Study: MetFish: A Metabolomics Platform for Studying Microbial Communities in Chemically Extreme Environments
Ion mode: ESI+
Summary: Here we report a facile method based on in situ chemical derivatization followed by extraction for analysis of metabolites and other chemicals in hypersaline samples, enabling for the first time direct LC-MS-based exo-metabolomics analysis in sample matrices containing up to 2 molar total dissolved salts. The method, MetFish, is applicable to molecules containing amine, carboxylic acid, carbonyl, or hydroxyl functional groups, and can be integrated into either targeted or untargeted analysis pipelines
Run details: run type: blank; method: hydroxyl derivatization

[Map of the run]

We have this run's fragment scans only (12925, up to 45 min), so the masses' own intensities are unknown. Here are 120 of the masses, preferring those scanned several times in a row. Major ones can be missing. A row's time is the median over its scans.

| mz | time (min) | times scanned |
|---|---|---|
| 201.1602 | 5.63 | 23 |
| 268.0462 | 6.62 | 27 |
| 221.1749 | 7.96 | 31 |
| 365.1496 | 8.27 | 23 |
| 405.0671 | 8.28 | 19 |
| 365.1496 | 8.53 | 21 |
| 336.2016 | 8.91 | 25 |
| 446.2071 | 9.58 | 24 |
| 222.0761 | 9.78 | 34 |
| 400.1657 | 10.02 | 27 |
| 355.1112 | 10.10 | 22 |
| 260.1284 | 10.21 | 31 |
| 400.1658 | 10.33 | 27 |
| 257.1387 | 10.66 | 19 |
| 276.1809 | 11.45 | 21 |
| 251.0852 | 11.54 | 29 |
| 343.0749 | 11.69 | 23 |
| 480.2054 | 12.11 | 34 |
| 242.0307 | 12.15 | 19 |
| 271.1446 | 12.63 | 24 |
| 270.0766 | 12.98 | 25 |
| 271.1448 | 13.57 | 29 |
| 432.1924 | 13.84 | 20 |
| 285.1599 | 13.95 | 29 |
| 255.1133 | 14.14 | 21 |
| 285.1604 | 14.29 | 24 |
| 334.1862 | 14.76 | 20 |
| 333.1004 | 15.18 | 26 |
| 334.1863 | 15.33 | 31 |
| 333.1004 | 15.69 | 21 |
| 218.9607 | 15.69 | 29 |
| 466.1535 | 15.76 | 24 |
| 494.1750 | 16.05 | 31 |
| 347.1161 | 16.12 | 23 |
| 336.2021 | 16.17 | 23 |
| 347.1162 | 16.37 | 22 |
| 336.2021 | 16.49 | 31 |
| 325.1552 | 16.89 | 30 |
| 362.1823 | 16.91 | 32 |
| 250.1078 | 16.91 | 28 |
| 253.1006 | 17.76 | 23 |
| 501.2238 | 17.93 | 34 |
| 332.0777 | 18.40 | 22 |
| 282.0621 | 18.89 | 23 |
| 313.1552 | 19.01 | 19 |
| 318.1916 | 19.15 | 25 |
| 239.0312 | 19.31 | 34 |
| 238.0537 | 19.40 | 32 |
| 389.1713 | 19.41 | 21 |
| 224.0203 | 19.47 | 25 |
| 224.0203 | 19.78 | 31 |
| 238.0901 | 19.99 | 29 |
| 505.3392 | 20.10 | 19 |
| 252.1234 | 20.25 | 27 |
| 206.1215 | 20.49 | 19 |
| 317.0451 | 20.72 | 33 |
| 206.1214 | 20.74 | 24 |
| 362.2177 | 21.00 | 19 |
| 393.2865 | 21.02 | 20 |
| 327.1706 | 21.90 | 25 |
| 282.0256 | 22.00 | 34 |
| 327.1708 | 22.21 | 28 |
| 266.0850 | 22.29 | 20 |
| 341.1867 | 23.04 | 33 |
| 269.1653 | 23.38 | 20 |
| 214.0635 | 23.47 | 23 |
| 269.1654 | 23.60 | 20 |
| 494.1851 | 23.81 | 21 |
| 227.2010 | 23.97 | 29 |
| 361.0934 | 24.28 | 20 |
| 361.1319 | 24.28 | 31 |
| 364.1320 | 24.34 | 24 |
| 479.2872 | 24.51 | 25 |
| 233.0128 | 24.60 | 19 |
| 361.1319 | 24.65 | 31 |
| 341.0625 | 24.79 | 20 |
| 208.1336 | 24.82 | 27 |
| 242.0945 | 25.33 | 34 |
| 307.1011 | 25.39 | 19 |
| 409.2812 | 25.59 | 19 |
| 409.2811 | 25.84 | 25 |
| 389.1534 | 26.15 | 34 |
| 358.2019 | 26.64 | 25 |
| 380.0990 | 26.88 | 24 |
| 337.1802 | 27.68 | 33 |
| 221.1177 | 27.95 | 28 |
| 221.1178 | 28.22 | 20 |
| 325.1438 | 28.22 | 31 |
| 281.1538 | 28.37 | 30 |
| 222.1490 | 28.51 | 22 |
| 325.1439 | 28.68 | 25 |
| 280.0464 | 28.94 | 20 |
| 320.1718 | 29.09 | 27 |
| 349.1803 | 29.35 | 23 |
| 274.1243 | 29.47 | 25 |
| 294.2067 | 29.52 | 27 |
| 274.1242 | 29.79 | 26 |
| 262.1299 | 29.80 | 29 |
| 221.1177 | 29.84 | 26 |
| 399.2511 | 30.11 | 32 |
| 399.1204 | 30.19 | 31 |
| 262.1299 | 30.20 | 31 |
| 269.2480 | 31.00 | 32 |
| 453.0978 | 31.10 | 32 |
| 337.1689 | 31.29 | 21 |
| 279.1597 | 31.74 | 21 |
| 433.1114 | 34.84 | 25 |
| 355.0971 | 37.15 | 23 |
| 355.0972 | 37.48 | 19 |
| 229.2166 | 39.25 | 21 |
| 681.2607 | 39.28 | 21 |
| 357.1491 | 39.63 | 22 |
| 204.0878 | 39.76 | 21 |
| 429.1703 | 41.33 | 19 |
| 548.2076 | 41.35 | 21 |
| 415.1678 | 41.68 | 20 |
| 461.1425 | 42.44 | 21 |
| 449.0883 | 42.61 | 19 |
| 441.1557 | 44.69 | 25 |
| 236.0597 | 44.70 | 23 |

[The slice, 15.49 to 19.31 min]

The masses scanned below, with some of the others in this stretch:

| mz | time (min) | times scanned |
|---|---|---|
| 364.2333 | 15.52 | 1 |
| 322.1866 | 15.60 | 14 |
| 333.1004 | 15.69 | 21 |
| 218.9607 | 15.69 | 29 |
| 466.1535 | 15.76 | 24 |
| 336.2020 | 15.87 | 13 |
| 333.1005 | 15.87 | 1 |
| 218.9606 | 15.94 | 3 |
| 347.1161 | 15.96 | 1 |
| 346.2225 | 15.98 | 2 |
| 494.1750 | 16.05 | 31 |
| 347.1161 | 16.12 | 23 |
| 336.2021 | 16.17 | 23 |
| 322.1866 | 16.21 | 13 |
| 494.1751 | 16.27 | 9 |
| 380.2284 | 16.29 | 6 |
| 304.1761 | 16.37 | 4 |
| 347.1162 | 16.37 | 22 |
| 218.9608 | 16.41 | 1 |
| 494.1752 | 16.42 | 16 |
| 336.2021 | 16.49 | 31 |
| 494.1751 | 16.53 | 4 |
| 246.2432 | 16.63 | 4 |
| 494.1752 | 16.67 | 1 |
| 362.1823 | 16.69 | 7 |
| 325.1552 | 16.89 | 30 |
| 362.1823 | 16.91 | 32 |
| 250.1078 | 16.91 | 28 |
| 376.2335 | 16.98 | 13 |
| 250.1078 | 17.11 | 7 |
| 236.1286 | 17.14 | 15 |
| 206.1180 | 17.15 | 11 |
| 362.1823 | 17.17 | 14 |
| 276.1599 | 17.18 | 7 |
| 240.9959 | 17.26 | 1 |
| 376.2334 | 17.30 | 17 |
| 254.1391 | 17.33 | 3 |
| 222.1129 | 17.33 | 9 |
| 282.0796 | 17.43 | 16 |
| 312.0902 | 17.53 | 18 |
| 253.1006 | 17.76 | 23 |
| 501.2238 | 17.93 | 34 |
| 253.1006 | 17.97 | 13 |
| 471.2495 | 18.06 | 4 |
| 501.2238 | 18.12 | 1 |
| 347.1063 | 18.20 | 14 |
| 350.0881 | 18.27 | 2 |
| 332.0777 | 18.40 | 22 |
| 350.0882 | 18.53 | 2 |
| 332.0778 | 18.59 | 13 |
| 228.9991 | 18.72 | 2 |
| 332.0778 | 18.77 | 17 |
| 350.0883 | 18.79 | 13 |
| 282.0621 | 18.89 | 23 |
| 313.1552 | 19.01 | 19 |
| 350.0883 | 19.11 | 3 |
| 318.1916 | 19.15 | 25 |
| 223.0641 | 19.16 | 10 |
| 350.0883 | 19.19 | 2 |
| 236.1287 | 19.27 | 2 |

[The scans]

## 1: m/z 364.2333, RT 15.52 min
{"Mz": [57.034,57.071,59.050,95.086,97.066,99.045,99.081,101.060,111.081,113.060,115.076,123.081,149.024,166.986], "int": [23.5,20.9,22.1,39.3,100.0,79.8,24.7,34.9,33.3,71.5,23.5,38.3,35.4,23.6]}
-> Likely formula C17H30O7 ([M+NH4]+, ion C17H34NO7+).
Peak formulas, by exact mass:
m/z 57.034 C3H5O+
m/z 57.071 C4H9+
m/z 59.050 C3H7O+
m/z 95.086 C7H11+
m/z 97.066 C6H9O+
m/z 99.045 C5H7O2+
m/z 99.081 C6H11O+
m/z 101.060 C5H9O2+
m/z 111.081 C7H11O+
m/z 113.060 C6H9O2+
m/z 115.076 C6H11O2+
m/z 123.081 C8H11O+
m/z 149.024 C8H5O3+

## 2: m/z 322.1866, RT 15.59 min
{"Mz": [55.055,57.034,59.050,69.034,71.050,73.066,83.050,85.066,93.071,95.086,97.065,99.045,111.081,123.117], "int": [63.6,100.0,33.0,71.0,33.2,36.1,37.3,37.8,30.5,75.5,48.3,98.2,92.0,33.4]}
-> Ion formula C14H28NO7+; adduct and structure open.
Peak formulas, by exact mass:
m/z 55.055 C4H7+
m/z 57.034 C3H5O+
m/z 59.050 C3H7O+
m/z 69.034 C4H5O+
m/z 71.050 C4H7O+
m/z 73.066 C4H9O+
m/z 83.050 C5H7O+
m/z 85.066 C5H9O+
m/z 93.071 C7H9+
m/z 95.086 C7H11+
m/z 97.065 C6H9O+
m/z 99.045 C5H7O2+
m/z 111.081 C7H11O+
m/z 123.117 C9H15+ (loss of C5H13NO7)

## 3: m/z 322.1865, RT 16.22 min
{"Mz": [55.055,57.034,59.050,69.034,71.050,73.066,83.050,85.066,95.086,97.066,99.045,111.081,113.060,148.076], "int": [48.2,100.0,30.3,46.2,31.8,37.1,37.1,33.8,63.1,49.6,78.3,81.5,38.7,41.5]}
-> Ion formula C14H28NO7+; adduct and structure open.
Peak formulas, by exact mass:
m/z 55.055 C4H7+
m/z 57.034 C3H5O+
m/z 59.050 C3H7O+
m/z 69.034 C4H5O+
m/z 71.050 C4H7O+
m/z 73.066 C4H9O+
m/z 83.050 C5H7O+
m/z 85.066 C5H9O+
m/z 95.086 C7H11+
m/z 97.066 C6H9O+
m/z 99.045 C5H7O2+
m/z 111.081 C7H11O+
m/z 113.060 C6H9O2+

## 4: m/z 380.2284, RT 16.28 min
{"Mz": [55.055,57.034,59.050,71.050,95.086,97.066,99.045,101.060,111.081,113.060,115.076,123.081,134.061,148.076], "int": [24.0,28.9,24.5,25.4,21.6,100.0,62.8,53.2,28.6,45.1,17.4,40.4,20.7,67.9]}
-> Ion formula C17H34NO8+; adduct and structure open.
Peak formulas, by exact mass:
m/z 55.055 C4H7+
m/z 57.034 C3H5O+
m/z 59.050 C3H7O+
m/z 71.050 C4H7O+
m/z 95.086 C7H11+
m/z 97.066 C6H9O+
m/z 99.045 C5H7O2+
m/z 101.060 C5H9O2+
m/z 111.081 C7H11O+
m/z 113.060 C6H9O2+
m/z 115.076 C6H11O2+
m/z 123.081 C8H11O+

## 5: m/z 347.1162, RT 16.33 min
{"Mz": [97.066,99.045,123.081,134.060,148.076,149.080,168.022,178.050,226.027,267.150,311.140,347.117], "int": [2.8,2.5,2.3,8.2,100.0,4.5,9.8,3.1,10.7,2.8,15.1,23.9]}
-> Likely formula C18H19ClN2O3 ([M+H]+, ion C18H20ClN2O3+). Class: Benzene and substituted derivatives.
Peak formulas, by exact mass:
m/z 134.060 C8H8NO+
m/z 148.076 C9H10NO+ (loss of C9H10ClNO2)
m/z 168.022 C8H7ClNO+ (loss of C10H13NO2)
m/z 226.027 C10H9ClNO3+ (loss of C8H11N)
m/z 311.140 C18H19N2O3+ (loss of HCl)
m/z 347.117 precursor

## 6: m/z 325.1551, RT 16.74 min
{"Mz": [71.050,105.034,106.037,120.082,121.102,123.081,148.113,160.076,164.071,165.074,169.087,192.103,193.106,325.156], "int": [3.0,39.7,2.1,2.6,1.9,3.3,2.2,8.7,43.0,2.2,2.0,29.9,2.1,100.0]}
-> Ion formula C19H21N2O3+; adduct and structure open.
Peak formulas, by exact mass:
m/z 71.050 C4H7O+
m/z 105.034 C7H5O+
m/z 120.082 C8H10N+
m/z 121.102 C9H13+
m/z 123.081 C8H11O+
m/z 148.113 C10H14N+ (loss of C9H7NO3)
m/z 160.076 C10H10NO+ (loss of C9H11NO2)
m/z 164.071 C9H10NO2+ (loss of C10H11NO)
m/z 169.087 C9H13O3+ (loss of C10H8N2)
m/z 192.103 C11H14NO2+ (loss of C8H7NO)
m/z 325.156 precursor

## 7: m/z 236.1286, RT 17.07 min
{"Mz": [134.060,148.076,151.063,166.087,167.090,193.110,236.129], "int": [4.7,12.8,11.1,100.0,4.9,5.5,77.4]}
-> Likely formula C13H17NO3 ([M+H]+, ion C13H18NO3+).
Peak formulas, by exact mass:
m/z 134.060 C8H8NO+ (loss of C5H10O2)
m/z 148.076 C9H10NO+ (loss of C4H8O2)
m/z 151.063 C8H9NO2+•
m/z 166.087 C9H12NO2+ (loss of C4H6O)
m/z 236.129 precursor
Possible structures for C13H17NO3 [M+H]+ (probability):
CN(C)c1ccc(C(=O)OCC=CCO)cc1 (in silico), p=9%
CC(=O)C(C)OC(=O)c1ccc(N(C)C)cc1 (in silico), p=3%
none of these, p=88%

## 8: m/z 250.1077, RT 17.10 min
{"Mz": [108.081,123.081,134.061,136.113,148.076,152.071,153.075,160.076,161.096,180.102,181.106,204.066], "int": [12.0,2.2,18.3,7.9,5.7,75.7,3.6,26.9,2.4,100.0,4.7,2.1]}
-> Ion formula C13H16NO4+; adduct and structure open.
Peak formulas, by exact mass:
m/z 108.081 C7H10N+ (loss of C6H6O4)
m/z 134.061 C8H8NO+ (loss of C5H8O3)
m/z 136.113 C9H14N+ (loss of C4H2O4)
m/z 148.076 C9H10NO+ (loss of C4H6O3)
m/z 152.071 C8H10NO2+ (loss of C5H6O2)
m/z 160.076 C10H10NO+ (loss of C3H6O3)
m/z 180.102 C10H14NO2+ (loss of C3H2O2)

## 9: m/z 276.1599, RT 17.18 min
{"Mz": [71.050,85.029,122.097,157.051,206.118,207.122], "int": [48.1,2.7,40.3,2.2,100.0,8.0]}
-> Likely formula C16H21NO3 ([M+H]+, ion C16H22NO3+). Class: Benzene and substituted derivatives.
Peak formulas, by exact mass:
m/z 71.050 C4H7O+
m/z 122.097 C8H12N+ (loss of C8H10O3)
m/z 206.118 C12H16NO2+ (loss of C4H6O)

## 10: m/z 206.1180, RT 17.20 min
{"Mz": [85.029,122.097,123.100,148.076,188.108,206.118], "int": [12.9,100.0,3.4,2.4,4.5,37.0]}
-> Ion formula C12H16NO2+; adduct and structure open. Class: Benzene and substituted derivatives.
Peak formulas, by exact mass:
m/z 85.029 C4H5O2+ (loss of C8H11N)
m/z 122.097 C8H12N+ (loss of C4H4O2)
m/z 188.108 C12H14NO+ (loss of H2O)
m/z 206.118 precursor

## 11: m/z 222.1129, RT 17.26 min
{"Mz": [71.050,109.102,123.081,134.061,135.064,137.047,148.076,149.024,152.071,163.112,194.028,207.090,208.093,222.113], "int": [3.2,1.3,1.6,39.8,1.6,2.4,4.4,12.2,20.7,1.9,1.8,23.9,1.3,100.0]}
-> Likely formula C12H15NO3 ([M+H]+, ion C12H16NO3+).
Peak formulas, by exact mass:
m/z 71.050 C4H7O+ (loss of C8H9NO2)
m/z 134.061 C8H8NO+ (loss of C4H8O2)
m/z 148.076 C9H10NO+ (loss of C3H6O2)
m/z 149.024 C8H5O3+ (loss of C4H11N)
m/z 152.071 C8H10NO2+ (loss of C4H6O)
m/z 163.112 C11H15O+ (loss of CHNO2)
m/z 207.090 C11H13NO3+•
m/z 222.113 precursor
Possible structures for C12H15NO3 [M+H]+ (probability):
CNc1ccc(C(=O)OCC=CCO)cc1 (in silico), p=8%
oxolan-3-yl 4-(methylamino)benzoate, CNc1ccc(C(=O)OC2CCOC2)cc1, p=3%
none of these, p=89%

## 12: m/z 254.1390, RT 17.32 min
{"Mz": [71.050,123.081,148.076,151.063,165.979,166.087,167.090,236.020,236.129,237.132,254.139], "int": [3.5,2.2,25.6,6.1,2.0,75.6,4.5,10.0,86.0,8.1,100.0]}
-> Likely formula C13H19NO4 ([M+H]+, ion C13H20NO4+). Class: Benzene and substituted derivatives.
Peak formulas, by exact mass:
m/z 71.050 C4H7O+ (loss of C9H13NO3)
m/z 148.076 C9H10NO+ (loss of C4H10O3)
m/z 166.087 C9H12NO2+ (loss of C4H8O2)
m/z 236.129 C13H18NO3+ (loss of H2O)
m/z 254.139 precursor

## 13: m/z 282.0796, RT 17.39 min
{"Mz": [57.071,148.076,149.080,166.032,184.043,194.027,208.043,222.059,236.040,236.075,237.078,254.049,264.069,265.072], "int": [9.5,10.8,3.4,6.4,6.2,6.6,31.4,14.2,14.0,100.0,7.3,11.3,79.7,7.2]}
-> Ion formula C13H16NO4S+; adduct and structure open.
Peak formulas, by exact mass:
m/z 57.071 C4H9+
m/z 148.076 C9H10NO+ (loss of C4H6O3S)
m/z 166.032 C8H8NOS+ (loss of C5H8O3)
m/z 184.043 C8H10NO2S+ (loss of C5H6O2)
m/z 194.027 C9H8NO2S+ (loss of C4H8O2)
m/z 208.043 C10H10NO2S+ (loss of C3H6O2)
m/z 222.059 C11H12NO2S+ (loss of C2H4O2)
m/z 236.040 C11H10NO3S+ (loss of C2H6O)
m/z 236.075 C12H14NO2S+ (loss of CH2O2)
m/z 254.049 C11H12NO4S+ (loss of C2H4)
m/z 264.069 C13H14NO3S+ (loss of H2O)

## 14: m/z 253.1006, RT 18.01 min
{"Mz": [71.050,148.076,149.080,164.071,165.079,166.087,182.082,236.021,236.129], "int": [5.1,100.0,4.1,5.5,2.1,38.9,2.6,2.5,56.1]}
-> Best ion formula, uncertain: C12H17N2O2S+. This ion alone may not settle the call.
Peak formulas, by exact mass:
m/z 71.050 C4H7O+ (loss of C8H10N2OS)
m/z 148.076 C9H10NO+ (loss of C3H7NOS)
m/z 164.071 C9H10NO2+ (loss of C3H7NS)
m/z 166.087 C9H12NO2+ (loss of C3H5NS)

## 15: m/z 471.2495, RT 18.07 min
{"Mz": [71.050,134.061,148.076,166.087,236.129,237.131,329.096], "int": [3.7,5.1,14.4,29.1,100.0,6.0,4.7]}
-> Best ion formula, uncertain: C26H35N2O6+. Class: Benzene and substituted derivatives.
Peak formulas, by exact mass:
m/z 134.061 C8H8NO+
m/z 148.076 C9H10NO+
m/z 166.087 C9H12NO2+
m/z 236.129 C13H18NO3+

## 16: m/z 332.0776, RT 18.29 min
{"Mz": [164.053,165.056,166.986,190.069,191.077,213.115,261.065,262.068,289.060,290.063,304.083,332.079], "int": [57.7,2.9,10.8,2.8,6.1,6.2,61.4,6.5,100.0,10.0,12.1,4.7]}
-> Formula candidates: C17H18NO2S2+, score 0.11. Precursor loses CO to 304.083.

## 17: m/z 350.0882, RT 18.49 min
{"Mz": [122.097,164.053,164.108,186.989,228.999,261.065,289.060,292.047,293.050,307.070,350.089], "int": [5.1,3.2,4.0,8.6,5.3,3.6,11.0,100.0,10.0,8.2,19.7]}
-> Best ion formula, uncertain: C17H20NO3S2+.
Peak formulas, by exact mass:
m/z 122.097 C8H12N+
m/z 186.989 C7H7O2S2+ (loss of C10H13NO)
m/z 228.999 C9H9O3S2+ (loss of C8H11N)
m/z 289.060 C15H15NOS2+•
m/z 292.047 C14H14NO2S2+ (loss of C3H6O)
m/z 350.089 precursor

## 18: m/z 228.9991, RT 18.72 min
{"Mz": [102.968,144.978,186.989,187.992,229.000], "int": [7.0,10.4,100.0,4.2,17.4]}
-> Reads as inorganic or metal-containing ion.

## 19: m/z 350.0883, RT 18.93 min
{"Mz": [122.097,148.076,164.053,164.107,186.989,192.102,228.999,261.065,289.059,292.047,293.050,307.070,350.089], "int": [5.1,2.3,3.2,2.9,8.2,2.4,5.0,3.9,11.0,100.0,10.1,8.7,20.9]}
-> Best ion formula, uncertain: C17H20NO3S2+.
Peak formulas, by exact mass:
m/z 122.097 C8H12N+
m/z 186.989 C7H7O2S2+ (loss of C10H13NO)
m/z 228.999 C9H9O3S2+ (loss of C8H11N)
m/z 292.047 C14H14NO2S2+ (loss of C3H6O)
m/z 350.089 precursor

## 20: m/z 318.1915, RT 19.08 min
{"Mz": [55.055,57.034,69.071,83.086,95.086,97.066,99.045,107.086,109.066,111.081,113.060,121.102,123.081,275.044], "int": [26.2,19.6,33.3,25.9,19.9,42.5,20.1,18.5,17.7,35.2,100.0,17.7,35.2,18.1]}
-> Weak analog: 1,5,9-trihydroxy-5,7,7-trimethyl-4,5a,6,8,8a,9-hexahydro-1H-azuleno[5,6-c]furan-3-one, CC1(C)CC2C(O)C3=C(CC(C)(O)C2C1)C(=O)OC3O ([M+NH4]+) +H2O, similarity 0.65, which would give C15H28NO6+. Formula candidates: C15H28NO6+, score 0.76. Assuming C15H28NO6+: peaks explained: 123.081 C8H11O+, 121.102 C9H13+, 113.060 C6H9O2+, 111.081 C7H11O+, 109.066 C7H9O+, 107.086 C8H11+, 99.045 C5H7O2+, 97.066 C6H9O+, 95.086 C7H11+, 83.086 C6H11+, 69.071 C5H9+, 57.034 C3H5O+, 55.055 C4H7+.

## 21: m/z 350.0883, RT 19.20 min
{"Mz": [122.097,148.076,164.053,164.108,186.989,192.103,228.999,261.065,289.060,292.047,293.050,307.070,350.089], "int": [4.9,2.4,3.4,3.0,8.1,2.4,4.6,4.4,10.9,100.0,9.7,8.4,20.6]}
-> Best ion formula, uncertain: C17H20NO3S2+.
Peak formulas, by exact mass:
m/z 122.097 C8H12N+
m/z 186.989 C7H7O2S2+ (loss of C10H13NO)
m/z 228.999 C9H9O3S2+ (loss of C8H11N)
m/z 289.060 C15H15NOS2+•
m/z 292.047 C14H14NO2S2+ (loss of C3H6O)
m/z 350.089 precursor

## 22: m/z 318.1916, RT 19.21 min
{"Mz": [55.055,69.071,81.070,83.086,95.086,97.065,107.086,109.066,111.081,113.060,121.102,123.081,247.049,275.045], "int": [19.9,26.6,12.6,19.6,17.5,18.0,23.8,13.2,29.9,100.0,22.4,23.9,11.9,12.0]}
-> Likely formula C15H24O6 ([M+NH4]+, ion C15H28NO6+).
Peak formulas, by exact mass:
m/z 55.055 C4H7+
m/z 69.071 C5H9+
m/z 81.070 C6H9+
m/z 83.086 C6H11+
m/z 95.086 C7H11+
m/z 97.065 C6H9O+
m/z 107.086 C8H11+
m/z 109.066 C7H9O+
m/z 111.081 C7H11O+
m/z 113.060 C6H9O2+
m/z 121.102 C9H13+ (loss of C6H15NO6)
m/z 123.081 C8H11O+ (loss of C7H17NO5)

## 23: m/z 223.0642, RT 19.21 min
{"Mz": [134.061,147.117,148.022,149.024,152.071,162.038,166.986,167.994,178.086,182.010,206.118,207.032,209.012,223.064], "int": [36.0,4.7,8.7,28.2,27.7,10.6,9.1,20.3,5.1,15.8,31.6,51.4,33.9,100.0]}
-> No annotation.

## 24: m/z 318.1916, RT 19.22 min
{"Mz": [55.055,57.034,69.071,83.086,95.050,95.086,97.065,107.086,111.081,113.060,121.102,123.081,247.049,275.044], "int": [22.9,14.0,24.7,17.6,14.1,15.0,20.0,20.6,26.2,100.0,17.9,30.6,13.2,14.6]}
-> Likely formula C15H24O6 ([M+NH4]+, ion C15H28NO6+). A better scan would help confirm this.
Peak formulas, by exact mass:
m/z 55.055 C4H7+
m/z 57.034 C3H5O+
m/z 69.071 C5H9+
m/z 83.086 C6H11+
m/z 95.050 C6H7O+
m/z 95.086 C7H11+
m/z 97.065 C6H9O+
m/z 107.086 C8H11+
m/z 111.081 C7H11O+
m/z 113.060 C6H9O2+
m/z 121.102 C9H13+ (loss of C6H15NO6)
m/z 123.081 C8H11O+ (loss of C7H17NO5)

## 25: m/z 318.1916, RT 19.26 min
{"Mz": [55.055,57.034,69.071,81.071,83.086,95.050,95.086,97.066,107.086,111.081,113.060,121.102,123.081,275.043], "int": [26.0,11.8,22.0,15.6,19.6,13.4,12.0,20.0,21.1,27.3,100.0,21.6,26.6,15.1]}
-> Likely formula C15H24O6 ([M+NH4]+, ion C15H28NO6+).
Peak formulas, by exact mass:
m/z 55.055 C4H7+
m/z 57.034 C3H5O+
m/z 69.071 C5H9+
m/z 81.071 C6H9+
m/z 83.086 C6H11+
m/z 95.050 C6H7O+
m/z 95.086 C7H11+
m/z 97.066 C6H9O+
m/z 107.086 C8H11+
m/z 111.081 C7H11O+
m/z 113.060 C6H9O2+
m/z 121.102 C9H13+ (loss of C6H15NO6)
m/z 123.081 C8H11O+ (loss of C7H17NO5)

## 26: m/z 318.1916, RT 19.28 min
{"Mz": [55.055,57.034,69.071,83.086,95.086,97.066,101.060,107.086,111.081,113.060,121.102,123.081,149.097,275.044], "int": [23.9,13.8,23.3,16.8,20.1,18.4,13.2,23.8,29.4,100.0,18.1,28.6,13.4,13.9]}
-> Ion formula C15H28NO6+; adduct and structure open. A better scan would help confirm this.
Peak formulas, by exact mass:
m/z 55.055 C4H7+
m/z 57.034 C3H5O+
m/z 69.071 C5H9+
m/z 83.086 C6H11+
m/z 95.086 C7H11+
m/z 97.066 C6H9O+
m/z 101.060 C5H9O2+
m/z 107.086 C8H11+
m/z 111.081 C7H11O+
m/z 113.060 C6H9O2+
m/z 121.102 C9H13+ (loss of C6H15NO6)
m/z 123.081 C8H11O+ (loss of C7H17NO5)
m/z 149.097 C10H13O+

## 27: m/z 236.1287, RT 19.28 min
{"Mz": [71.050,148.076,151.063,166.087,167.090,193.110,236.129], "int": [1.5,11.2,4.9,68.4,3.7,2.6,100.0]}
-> Likely formula C13H17NO3 ([M+H]+, ion C13H18NO3+).
Peak formulas, by exact mass:
m/z 148.076 C9H10NO+ (loss of C4H8O2)
m/z 166.087 C9H12NO2+ (loss of C4H6O)
m/z 236.129 precursor
Possible structures for C13H17NO3 [M+H]+ (probability):
CN(C)c1ccc(C(=O)OCC=CCO)cc1 (in silico), p=9%
CC(=O)C(C)OC(=O)c1ccc(N(C)C)cc1 (in silico), p=3%
none of these, p=88%

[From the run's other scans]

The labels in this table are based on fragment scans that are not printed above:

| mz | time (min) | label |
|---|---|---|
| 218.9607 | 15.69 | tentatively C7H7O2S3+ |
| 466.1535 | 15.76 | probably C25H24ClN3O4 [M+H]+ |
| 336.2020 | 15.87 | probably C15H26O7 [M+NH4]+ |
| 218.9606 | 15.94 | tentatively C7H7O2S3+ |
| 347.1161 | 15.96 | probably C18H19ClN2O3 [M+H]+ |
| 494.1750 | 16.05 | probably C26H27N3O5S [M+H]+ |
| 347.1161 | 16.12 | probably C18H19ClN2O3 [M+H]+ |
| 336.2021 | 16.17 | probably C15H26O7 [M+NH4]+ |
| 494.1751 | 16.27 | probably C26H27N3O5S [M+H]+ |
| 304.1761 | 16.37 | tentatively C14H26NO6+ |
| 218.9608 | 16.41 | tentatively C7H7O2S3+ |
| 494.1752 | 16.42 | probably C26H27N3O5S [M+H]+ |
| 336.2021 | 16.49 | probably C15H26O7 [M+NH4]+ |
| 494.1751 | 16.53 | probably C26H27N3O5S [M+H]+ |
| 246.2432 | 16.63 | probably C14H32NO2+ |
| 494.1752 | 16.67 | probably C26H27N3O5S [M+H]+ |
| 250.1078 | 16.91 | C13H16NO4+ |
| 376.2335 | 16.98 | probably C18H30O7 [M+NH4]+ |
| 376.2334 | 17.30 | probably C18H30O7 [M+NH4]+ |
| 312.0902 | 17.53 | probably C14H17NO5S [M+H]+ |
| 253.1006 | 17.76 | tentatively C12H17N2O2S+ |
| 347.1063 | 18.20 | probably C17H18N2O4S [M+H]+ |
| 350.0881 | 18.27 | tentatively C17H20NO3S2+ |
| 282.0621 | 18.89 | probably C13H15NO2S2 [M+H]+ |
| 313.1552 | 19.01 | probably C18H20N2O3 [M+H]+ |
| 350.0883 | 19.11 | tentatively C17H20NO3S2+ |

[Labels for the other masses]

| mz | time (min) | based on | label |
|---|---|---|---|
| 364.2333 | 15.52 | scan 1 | probably C17H30O7 [M+NH4]+ |
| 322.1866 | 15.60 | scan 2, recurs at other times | C14H28NO7+ (perhaps background, or a peak's tail) |
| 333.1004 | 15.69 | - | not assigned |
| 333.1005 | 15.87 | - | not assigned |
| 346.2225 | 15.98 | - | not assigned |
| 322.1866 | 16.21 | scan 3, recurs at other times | C14H28NO7+ (perhaps background, or a peak's tail) |
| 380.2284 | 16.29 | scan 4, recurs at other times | C17H34NO8+ (perhaps background, or a peak's tail) |
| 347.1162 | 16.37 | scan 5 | probably C18H19ClN2O3 [M+H]+ |
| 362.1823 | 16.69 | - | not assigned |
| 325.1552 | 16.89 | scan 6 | C19H21N2O3+ |
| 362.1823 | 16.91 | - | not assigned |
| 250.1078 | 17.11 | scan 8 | C13H16NO4+ |
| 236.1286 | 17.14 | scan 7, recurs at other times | probably C13H17NO3 [M+H]+ (perhaps background, or a peak's tail) |
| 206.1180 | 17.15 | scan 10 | C12H16NO2+ |
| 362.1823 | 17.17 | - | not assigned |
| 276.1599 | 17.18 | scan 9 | probably C16H21NO3 [M+H]+ |
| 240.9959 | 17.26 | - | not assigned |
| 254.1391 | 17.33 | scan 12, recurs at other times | probably C13H19NO4 [M+H]+ (perhaps background, or a peak's tail) |
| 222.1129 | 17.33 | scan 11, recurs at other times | probably C12H15NO3 [M+H]+ (perhaps background, or a peak's tail) |
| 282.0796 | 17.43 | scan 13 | C13H16NO4S+ |
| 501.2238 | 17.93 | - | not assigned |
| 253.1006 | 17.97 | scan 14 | tentatively C12H17N2O2S+ |
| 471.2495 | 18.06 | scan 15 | tentatively C26H35N2O6+ |
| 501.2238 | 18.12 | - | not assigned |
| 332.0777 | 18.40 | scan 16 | not assigned |
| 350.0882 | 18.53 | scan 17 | tentatively C17H20NO3S2+ |
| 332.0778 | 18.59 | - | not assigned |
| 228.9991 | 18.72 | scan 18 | probably an inorganic or metal-containing ion |
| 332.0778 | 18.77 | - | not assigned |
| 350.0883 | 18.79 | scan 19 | tentatively C17H20NO3S2+ |
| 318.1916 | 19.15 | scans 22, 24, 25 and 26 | probably C15H24O6 [M+NH4]+ |
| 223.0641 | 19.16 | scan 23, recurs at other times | not assigned (perhaps background, or a peak's tail) |
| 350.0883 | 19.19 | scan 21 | tentatively C17H20NO3S2+ |
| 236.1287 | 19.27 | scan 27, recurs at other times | probably C13H17NO3 [M+H]+ (perhaps background, or a peak's tail) |